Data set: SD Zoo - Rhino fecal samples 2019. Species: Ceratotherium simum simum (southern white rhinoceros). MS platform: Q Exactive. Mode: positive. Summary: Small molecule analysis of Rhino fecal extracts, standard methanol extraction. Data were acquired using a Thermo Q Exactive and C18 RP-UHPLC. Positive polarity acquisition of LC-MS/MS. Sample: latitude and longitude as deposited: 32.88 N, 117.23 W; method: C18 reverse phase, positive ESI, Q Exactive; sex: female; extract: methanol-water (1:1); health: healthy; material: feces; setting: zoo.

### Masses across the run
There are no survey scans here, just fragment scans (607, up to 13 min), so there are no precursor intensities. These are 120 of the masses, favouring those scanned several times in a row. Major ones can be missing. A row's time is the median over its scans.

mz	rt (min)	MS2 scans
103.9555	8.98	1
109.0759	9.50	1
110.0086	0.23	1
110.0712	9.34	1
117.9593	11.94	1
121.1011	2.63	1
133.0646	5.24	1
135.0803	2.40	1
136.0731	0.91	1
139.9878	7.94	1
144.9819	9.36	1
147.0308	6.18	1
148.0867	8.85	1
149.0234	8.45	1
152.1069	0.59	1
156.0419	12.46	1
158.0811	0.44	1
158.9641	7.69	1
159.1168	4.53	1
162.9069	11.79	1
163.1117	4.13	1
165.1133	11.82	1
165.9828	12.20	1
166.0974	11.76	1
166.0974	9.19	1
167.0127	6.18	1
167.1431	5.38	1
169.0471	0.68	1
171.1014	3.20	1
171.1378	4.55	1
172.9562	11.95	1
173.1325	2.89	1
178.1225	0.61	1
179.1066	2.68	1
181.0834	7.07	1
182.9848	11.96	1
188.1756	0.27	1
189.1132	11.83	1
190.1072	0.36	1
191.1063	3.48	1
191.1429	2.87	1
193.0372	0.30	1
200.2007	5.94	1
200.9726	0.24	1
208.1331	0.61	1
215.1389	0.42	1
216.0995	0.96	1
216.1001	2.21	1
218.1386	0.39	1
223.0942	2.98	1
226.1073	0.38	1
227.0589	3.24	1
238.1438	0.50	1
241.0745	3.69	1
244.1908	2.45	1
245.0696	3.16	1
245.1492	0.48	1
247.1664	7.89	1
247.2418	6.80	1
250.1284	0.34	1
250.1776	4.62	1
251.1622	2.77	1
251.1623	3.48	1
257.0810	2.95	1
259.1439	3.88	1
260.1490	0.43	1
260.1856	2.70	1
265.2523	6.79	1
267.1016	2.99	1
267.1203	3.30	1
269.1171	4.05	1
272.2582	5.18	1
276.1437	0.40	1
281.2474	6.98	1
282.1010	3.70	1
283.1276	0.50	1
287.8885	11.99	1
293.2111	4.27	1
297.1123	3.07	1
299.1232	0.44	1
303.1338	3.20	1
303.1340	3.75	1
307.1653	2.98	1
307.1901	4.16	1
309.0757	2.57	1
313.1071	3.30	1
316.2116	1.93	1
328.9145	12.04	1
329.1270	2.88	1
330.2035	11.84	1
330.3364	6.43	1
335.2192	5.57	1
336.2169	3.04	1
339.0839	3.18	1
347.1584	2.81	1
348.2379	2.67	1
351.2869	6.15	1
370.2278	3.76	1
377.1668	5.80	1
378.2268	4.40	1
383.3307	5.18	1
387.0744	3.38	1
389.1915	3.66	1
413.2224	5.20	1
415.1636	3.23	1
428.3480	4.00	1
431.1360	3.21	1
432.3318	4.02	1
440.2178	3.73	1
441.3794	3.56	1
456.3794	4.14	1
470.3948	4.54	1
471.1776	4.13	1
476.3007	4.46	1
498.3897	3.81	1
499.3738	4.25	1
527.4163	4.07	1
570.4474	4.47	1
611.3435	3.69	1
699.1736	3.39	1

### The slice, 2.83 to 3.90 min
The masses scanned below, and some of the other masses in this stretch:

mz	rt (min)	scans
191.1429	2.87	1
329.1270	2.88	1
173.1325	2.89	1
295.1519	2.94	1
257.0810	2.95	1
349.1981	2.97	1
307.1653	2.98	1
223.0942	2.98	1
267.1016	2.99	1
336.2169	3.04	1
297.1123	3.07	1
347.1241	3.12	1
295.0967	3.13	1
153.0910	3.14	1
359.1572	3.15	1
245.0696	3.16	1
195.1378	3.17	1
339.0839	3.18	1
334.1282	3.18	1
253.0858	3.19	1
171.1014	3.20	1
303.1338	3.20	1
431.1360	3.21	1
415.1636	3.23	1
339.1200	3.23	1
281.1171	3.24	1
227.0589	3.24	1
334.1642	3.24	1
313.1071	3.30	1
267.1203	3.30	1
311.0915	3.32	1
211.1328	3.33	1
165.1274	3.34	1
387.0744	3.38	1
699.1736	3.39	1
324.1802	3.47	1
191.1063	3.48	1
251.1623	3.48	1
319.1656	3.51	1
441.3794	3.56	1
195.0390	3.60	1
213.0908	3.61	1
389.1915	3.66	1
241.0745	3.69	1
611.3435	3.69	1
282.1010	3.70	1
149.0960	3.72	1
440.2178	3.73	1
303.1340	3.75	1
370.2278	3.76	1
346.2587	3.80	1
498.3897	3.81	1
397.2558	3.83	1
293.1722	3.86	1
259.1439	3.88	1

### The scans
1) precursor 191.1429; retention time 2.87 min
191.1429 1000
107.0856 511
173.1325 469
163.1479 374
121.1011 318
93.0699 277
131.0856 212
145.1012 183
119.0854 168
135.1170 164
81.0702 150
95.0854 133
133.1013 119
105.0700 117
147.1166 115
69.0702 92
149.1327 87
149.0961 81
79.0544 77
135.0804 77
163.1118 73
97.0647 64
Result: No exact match. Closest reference: b-Caryophyllene oxide, C=C1CCC2OC2(C)CCC2C1CC2(C)C ([M+H]+ 221.1900), shifted by -30.0470 (-C2H6). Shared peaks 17, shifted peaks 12. Formula C13H18O, [M+H]+. The formula is firmer than the structure.
Assigned peaks: 69.0702 C5H9+; 79.0544 C6H7+; 81.0702 C6H9+; 93.0699 C7H9+; 95.0854 C7H11+; 97.0647 C6H9O+; 105.0700 C8H9+; 107.0856 C8H11+; 119.0854 C9H11+; 121.1011 C9H13+; 131.0856 C10H11+; 133.1013 C10H13+; 135.0804 C9H11O+; 135.1170 C10H15+; 145.1012 C11H13+; 147.1166 C11H15+; 149.0961 C10H13O+; 149.1327 C11H17+; 163.1479 C12H19+; 173.1325 C13H17+; 191.1429 precursor

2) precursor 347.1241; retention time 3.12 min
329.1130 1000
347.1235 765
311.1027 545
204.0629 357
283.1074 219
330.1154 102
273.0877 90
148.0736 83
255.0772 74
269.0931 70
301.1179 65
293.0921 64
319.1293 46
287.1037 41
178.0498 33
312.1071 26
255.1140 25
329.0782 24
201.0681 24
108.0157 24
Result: Likely formula C17H18N2O6 ([M+H]+, ion C17H19N2O6+).
Assigned peaks: 255.0772 C14H11N2O3+; 273.0877 C14H13N2O4+; 283.1074 C16H15N2O3+; 293.0921 C17H13N2O3+; 301.1179 C16H17N2O4+; 311.1027 C17H15N2O4+; 319.1293 C16H19N2O5+; 329.1130 C17H17N2O5+; 347.1235 precursor
Structure candidates for C17H18N2O6 [M+H]+, most likely first: 21% O=Cc1cc(CCC(=O)O)c(Cc2[nH]c(C=O)cc2CCC(=O)O)[nH]1; 79% not listed

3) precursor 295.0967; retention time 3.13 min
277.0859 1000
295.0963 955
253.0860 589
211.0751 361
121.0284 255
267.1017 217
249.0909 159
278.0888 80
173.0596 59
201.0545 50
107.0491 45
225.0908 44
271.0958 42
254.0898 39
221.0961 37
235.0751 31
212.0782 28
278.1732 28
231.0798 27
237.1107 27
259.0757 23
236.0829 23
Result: The ion is C18H15O4+.
Assigned peaks: 107.0491 C7H7O+; 121.0284 C7H5O2+; 173.0596 C11H9O2+; 201.0545 C12H9O3+; 211.0751 C14H11O2+; 225.0908 C15H13O2+; 249.0909 C17H13O2+; 253.0860 C16H13O3+; 267.1017 C17H15O3+; 277.0859 C18H13O3+; 295.0963 precursor

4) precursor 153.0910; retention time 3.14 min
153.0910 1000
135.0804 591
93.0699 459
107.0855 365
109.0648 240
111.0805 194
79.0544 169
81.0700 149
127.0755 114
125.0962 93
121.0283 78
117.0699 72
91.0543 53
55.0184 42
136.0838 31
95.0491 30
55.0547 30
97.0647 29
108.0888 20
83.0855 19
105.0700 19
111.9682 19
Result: The ion is C9H13O2+.
Assigned peaks: 55.0184 C3H3O+; 55.0547 C4H7+; 79.0544 C6H7+; 81.0700 C6H9+; 91.0543 C7H7+; 93.0699 C7H9+; 95.0491 C6H7O+; 97.0647 C6H9O+; 107.0855 C8H11+; 109.0648 C7H9O+; 111.0805 C7H11O+; 117.0699 C9H9+; 125.0962 C8H13O+; 127.0755 C7H11O2+; 135.0804 C9H11O+; 153.0910 precursor

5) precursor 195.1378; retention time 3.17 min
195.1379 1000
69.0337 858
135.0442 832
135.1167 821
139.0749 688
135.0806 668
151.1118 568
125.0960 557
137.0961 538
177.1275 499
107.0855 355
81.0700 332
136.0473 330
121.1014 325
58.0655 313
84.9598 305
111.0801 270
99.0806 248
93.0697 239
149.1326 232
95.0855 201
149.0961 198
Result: Likely formula C12H18O2 ([M+H]+, ion C12H19O2+).
Assigned peaks: 69.0337 C4H5O+; 81.0700 C6H9+; 93.0697 C7H9+; 95.0855 C7H11+; 99.0806 C6H11O+; 107.0855 C8H11+; 111.0801 C7H11O+; 121.1014 C9H13+; 125.0960 C8H13O+; 135.0806 C9H11O+; 135.1167 C10H15+; 137.0961 C9H13O+; 139.0749 C8H11O2+; 149.0961 C10H13O+; 149.1326 C11H17+; 151.1118 C10H15O+; 177.1275 C12H17O+; 195.1379 precursor

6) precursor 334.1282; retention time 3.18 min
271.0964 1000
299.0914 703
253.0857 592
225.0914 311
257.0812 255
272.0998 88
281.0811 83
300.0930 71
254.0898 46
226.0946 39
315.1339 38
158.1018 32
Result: Likely formula C17H16O6 ([M+NH4]+, ion C17H20NO6+).
Assigned peaks: 225.0914 C15H13O2+; 253.0857 C16H13O3+; 257.0812 C15H13O4+; 271.0964 C16H15O4+; 281.0811 C17H13O4+; 299.0914 C17H15O5+
Structure candidates for C17H16O6 [M+NH4]+, most likely first: 20% O=C(O)Cc1cc(Cc2ccc(O)c(CC(=O)O)c2)ccc1O; 4% O=C(O)CCc1ccc(O)c(-c2cc(CC(=O)O)ccc2O)c1 (in silico); 76% not listed

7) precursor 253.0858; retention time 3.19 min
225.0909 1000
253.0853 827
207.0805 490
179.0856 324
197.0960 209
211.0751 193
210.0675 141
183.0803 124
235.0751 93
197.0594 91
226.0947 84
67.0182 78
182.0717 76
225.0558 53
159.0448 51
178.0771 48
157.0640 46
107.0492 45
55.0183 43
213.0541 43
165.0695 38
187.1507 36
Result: The ion is C16H13O3+.
Assigned peaks: 55.0183 C3H3O+; 67.0182 C4H3O+; 107.0492 C7H7O+; 157.0640 C11H9O+; 159.0448 C10H7O2+; 179.0856 C14H11+; 183.0803 C13H11O+; 197.0594 C13H9O2+; 197.0960 C14H13O+; 207.0805 C15H11O+; 210.0675 C14H10O2+•; 211.0751 C14H11O2+; 213.0541 C13H9O3+; 225.0909 C15H13O2+; 235.0751 C16H11O2+; 253.0853 precursor

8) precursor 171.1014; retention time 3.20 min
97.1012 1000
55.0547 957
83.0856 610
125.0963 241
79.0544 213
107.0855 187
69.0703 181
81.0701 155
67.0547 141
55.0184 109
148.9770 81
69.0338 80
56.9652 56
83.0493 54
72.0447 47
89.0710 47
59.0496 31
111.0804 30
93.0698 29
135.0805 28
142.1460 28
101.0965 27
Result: The ion is C9H15O3+. Likely class: Lactones.
Assigned peaks: 55.0184 C3H3O+; 55.0547 C4H7+; 67.0547 C5H7+; 69.0338 C4H5O+; 69.0703 C5H9+; 79.0544 C6H7+; 81.0701 C6H9+; 83.0493 C5H7O+; 83.0856 C6H11+; 97.1012 C7H13+; 107.0855 C8H11+; 125.0963 C8H13O+

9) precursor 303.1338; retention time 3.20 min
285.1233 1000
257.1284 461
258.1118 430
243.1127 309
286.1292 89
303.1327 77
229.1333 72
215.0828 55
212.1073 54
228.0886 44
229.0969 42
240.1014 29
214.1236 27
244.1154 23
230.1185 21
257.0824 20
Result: Likely formula C16H18N2O4 ([M+H]+, ion C16H19N2O4+).
Assigned peaks: 212.1073 C14H14NO+; 229.0969 C13H13N2O2+; 229.1333 C14H17N2O+; 243.1127 C14H15N2O2+; 257.1284 C15H17N2O2+; 258.1118 C15H16NO3+; 285.1233 C16H17N2O3+; 303.1327 precursor
Structure candidates for C16H18N2O4 [M+H]+, most likely first: 38% C=CC1=C(C)C(=CC2=C(C)C(CCC(=O)O)C(=O)N2)NC1=O; 35% C=CC1=C(C)C(=O)NC1=CC1=C(C)C(CCC(=O)O)C(=O)N1; 27% not listed

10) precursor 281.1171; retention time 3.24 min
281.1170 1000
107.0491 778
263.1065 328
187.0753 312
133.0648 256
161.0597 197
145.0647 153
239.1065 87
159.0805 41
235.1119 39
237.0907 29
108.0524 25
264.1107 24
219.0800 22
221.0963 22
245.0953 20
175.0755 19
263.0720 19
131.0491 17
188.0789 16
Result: The ion is C18H17O3+.
Assigned peaks: 107.0491 C7H7O+; 133.0648 C9H9O+; 145.0647 C10H9O+; 159.0805 C11H11O+; 161.0597 C10H9O2+; 187.0753 C12H11O2+; 235.1119 C17H15O+; 239.1065 C16H15O2+; 263.1065 C18H15O2+; 281.1170 precursor

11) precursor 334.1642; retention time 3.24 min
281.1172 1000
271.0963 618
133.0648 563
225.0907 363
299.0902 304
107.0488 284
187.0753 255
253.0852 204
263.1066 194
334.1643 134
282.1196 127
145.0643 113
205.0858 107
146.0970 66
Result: Likely formula C18H20O5 ([M+NH4]+, ion C18H24NO5+).
Assigned peaks: 107.0488 C7H7O+; 133.0648 C9H9O+; 145.0643 C10H9O+; 187.0753 C12H11O2+; 205.0858 C12H13O3+; 225.0907 C15H13O2+; 253.0852 C16H13O3+; 263.1066 C18H15O2+; 271.0963 C16H15O4+; 281.1172 C18H17O3+; 334.1643 precursor

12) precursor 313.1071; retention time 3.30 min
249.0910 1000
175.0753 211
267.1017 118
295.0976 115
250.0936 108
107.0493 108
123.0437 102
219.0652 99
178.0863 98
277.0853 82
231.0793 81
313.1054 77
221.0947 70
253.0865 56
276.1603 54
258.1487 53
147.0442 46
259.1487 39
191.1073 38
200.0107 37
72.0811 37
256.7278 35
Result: Likely formula C18H16O5 ([M+H]+, ion C18H17O5+).
Assigned peaks: 107.0493 C7H7O+; 123.0437 C7H7O2+; 147.0442 C9H7O2+; 175.0753 C11H11O2+; 219.0652 C12H11O4+; 249.0910 C17H13O2+; 253.0865 C16H13O3+; 267.1017 C17H15O3+; 277.0853 C18H13O3+; 313.1054 precursor

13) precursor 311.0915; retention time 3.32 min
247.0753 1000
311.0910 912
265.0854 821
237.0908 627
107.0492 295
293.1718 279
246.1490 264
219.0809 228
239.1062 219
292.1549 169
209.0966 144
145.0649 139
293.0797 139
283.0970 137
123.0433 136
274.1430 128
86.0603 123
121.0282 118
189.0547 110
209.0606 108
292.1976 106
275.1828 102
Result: The ion is C18H15O5+.
Assigned peaks: 107.0492 C7H7O+; 121.0282 C7H5O2+; 123.0433 C7H7O2+; 145.0649 C10H9O+; 189.0547 C11H9O3+; 209.0606 C14H9O2+; 209.0966 C15H13O+; 219.0809 C16H11O+; 237.0908 C16H13O2+; 239.1062 C16H15O2+; 247.0753 C17H11O2+; 265.0854 C17H13O3+; 283.0970 C17H15O4+; 311.0910 precursor

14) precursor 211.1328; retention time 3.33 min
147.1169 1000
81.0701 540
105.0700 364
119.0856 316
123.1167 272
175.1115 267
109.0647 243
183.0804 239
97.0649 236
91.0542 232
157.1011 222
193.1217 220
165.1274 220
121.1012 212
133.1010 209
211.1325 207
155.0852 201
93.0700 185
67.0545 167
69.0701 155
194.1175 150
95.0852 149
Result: The ion is C12H19O3+.
Assigned peaks: 67.0545 C5H7+; 69.0701 C5H9+; 81.0701 C6H9+; 91.0542 C7H7+; 93.0700 C7H9+; 95.0852 C7H11+; 97.0649 C6H9O+; 105.0700 C8H9+; 109.0647 C7H9O+; 119.0856 C9H11+; 121.1012 C9H13+; 123.1167 C9H15+; 133.1010 C10H13+; 147.1169 C11H15+; 157.1011 C12H13+; 165.1274 C11H17O+; 175.1115 C12H15O+; 193.1217 C12H17O2+; 211.1325 precursor

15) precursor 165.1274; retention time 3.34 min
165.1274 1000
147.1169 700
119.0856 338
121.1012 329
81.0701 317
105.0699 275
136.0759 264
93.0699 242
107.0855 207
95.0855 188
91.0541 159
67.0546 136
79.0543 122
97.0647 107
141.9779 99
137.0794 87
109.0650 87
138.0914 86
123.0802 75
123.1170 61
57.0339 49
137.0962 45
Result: The ion is C11H17O+. Likely class: Organooxygen compounds.
Assigned peaks: 57.0339 C3H5O+; 67.0546 C5H7+; 79.0543 C6H7+; 81.0701 C6H9+; 91.0541 C7H7+; 93.0699 C7H9+; 95.0855 C7H11+; 97.0647 C6H9O+; 105.0699 C8H9+; 107.0855 C8H11+; 109.0650 C7H9O+; 119.0856 C9H11+; 121.1012 C9H13+; 123.0802 C8H11O+; 123.1170 C9H15+; 137.0962 C9H13O+; 147.1169 C11H15+; 165.1274 precursor

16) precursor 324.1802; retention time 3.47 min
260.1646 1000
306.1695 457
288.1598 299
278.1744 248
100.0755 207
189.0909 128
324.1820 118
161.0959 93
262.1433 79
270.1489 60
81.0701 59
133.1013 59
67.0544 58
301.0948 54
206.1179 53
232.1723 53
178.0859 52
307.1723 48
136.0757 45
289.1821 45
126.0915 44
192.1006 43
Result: The ion is C17H26NO5+.
Assigned peaks: 67.0544 C5H7+; 81.0701 C6H9+; 100.0755 C5H10NO+; 126.0915 C7H12NO+; 133.1013 C10H13+; 136.0757 C8H10NO+; 161.0959 C11H13O+; 178.0859 C10H12NO2+; 189.0909 C12H13O2+; 206.1179 C12H16NO2+; 260.1646 C16H22NO2+; 262.1433 C15H20NO3+; 270.1489 C17H20NO2+; 278.1744 C16H24NO3+; 288.1598 C17H22NO3+; 306.1695 C17H24NO4+; 324.1820 precursor

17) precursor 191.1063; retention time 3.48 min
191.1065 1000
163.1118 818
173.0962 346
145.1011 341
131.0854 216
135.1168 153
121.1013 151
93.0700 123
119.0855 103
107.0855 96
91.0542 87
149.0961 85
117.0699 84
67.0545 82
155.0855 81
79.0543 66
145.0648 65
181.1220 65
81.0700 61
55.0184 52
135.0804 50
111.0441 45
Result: The ion is C12H15O2+.
Assigned peaks: 55.0184 C3H3O+; 67.0545 C5H7+; 79.0543 C6H7+; 81.0700 C6H9+; 91.0542 C7H7+; 93.0700 C7H9+; 107.0855 C8H11+; 111.0441 C6H7O2+; 117.0699 C9H9+; 119.0855 C9H11+; 121.1013 C9H13+; 131.0854 C10H11+; 135.0804 C9H11O+; 135.1168 C10H15+; 145.0648 C10H9O+; 145.1011 C11H13+; 149.0961 C10H13O+; 155.0855 C12H11+; 163.1118 C11H15O+; 173.0962 C12H13O+; 191.1065 precursor

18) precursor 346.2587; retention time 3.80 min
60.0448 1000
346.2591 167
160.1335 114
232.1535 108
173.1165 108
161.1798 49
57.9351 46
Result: Tentative composition C18H36NO5+. A better scan would help confirm this.
Assigned peaks: 60.0448 C2H6NO+; 160.1335 C8H18NO2+; 173.1165 C9H17O3+; 232.1535 C11H22NO4+; 346.2591 precursor

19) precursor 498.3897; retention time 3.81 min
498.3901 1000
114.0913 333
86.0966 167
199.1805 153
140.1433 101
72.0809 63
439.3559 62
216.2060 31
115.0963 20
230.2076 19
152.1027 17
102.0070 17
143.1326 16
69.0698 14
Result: Tentative composition C27H52N3O5+. A better scan would help confirm this.
Assigned peaks: 69.0698 C5H9+; 72.0809 C4H10N+; 86.0966 C5H12N+; 114.0913 C6H12NO+; 140.1433 C9H18N+; 152.1027 C4H14N3O3+; 199.1805 C11H23N2O+; 498.3901 precursor

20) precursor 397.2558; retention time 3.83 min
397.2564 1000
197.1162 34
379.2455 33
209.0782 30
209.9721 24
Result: Tentative composition C20H38NaO6+. A better scan would help confirm this.
Assigned peaks: 209.0782 C9H14NaO4+; 379.2455 C20H36NaO5+; 397.2564 precursor

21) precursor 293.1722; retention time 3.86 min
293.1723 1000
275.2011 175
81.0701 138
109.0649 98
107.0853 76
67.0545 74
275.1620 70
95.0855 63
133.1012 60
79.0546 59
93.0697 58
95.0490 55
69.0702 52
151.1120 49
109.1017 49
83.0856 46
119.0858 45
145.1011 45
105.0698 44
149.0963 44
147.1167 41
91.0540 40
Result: Likely formula C15H26O4 ([M+Na]+, ion C15H26NaO4+).
Assigned peaks: 67.0545 C5H7+; 69.0702 C5H9+; 79.0546 C6H7+; 81.0701 C6H9+; 83.0856 C6H11+; 91.0540 C7H7+; 93.0697 C7H9+; 95.0490 C6H7O+; 95.0855 C7H11+; 105.0698 C8H9+; 107.0853 C8H11+; 109.0649 C7H9O+; 109.1017 C8H13+; 119.0858 C9H11+; 133.1012 C10H13+; 145.1011 C11H13+; 147.1167 C11H15+; 149.0963 C10H13O+; 151.1120 C10H15O+; 275.1620 C15H24NaO3+; 293.1723 precursor

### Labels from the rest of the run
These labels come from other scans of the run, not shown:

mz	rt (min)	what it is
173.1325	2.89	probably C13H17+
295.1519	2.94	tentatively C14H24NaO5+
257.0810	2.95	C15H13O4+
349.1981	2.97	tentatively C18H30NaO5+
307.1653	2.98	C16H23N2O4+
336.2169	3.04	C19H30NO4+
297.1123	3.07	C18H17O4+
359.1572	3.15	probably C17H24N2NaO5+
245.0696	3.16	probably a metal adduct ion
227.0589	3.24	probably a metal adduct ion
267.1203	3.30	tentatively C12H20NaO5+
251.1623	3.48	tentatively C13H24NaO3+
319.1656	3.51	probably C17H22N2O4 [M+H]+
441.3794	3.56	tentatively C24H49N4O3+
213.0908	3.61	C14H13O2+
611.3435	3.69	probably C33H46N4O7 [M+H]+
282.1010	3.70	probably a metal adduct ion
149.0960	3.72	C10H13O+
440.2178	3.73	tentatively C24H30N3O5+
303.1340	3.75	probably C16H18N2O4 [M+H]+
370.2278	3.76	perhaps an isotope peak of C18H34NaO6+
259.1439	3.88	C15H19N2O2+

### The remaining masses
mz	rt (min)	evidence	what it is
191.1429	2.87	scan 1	probably C13H18O [M+H]+
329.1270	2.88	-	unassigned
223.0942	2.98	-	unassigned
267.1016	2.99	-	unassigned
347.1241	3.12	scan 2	probably C17H18N2O6 [M+H]+
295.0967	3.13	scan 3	C18H15O4+
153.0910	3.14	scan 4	C9H13O2+
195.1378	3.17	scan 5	probably C12H18O2 [M+H]+
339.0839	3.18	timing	probably [M+Na]+ of the molecule that gives 334.1282 (C17H16O6)
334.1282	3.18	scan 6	probably C17H16O6 [M+NH4]+
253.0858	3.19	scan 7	C16H13O3+
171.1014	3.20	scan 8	C9H15O3+
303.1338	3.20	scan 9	probably C16H18N2O4 [M+H]+
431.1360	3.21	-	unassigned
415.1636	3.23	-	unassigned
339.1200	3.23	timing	probably [M+Na]+ of the molecule that gives 334.1642 (C18H20O5)
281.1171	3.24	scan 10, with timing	probably [M+H-2H2O]+ of the molecule that gives 334.1642 (C18H20O5)
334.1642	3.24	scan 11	probably C18H20O5 [M+NH4]+
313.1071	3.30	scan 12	probably C18H16O5 [M+H]+
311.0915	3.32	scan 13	C18H15O5+
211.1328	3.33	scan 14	C12H19O3+
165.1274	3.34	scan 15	C11H17O+
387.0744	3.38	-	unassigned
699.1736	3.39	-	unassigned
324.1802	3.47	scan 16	C17H26NO5+
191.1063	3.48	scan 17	C12H15O2+
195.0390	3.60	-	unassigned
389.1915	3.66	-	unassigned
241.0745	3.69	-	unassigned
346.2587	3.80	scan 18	tentatively C18H36NO5+
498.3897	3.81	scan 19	tentatively C27H52N3O5+
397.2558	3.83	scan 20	tentatively C20H38NaO6+
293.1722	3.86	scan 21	probably C15H26O4 [M+Na]+

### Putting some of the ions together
- At 3.18 min, 2 masses probably come from one molecule, C17H16O6: 334.1282 [M+NH4]+ and 339.0839 [M+Na]+.
- At 3.24 min, 3 masses probably come from one molecule, C18H20O5: 334.1642 [M+NH4]+, 339.1200 [M+Na]+ and 281.1171 [M+H-2H2O]+.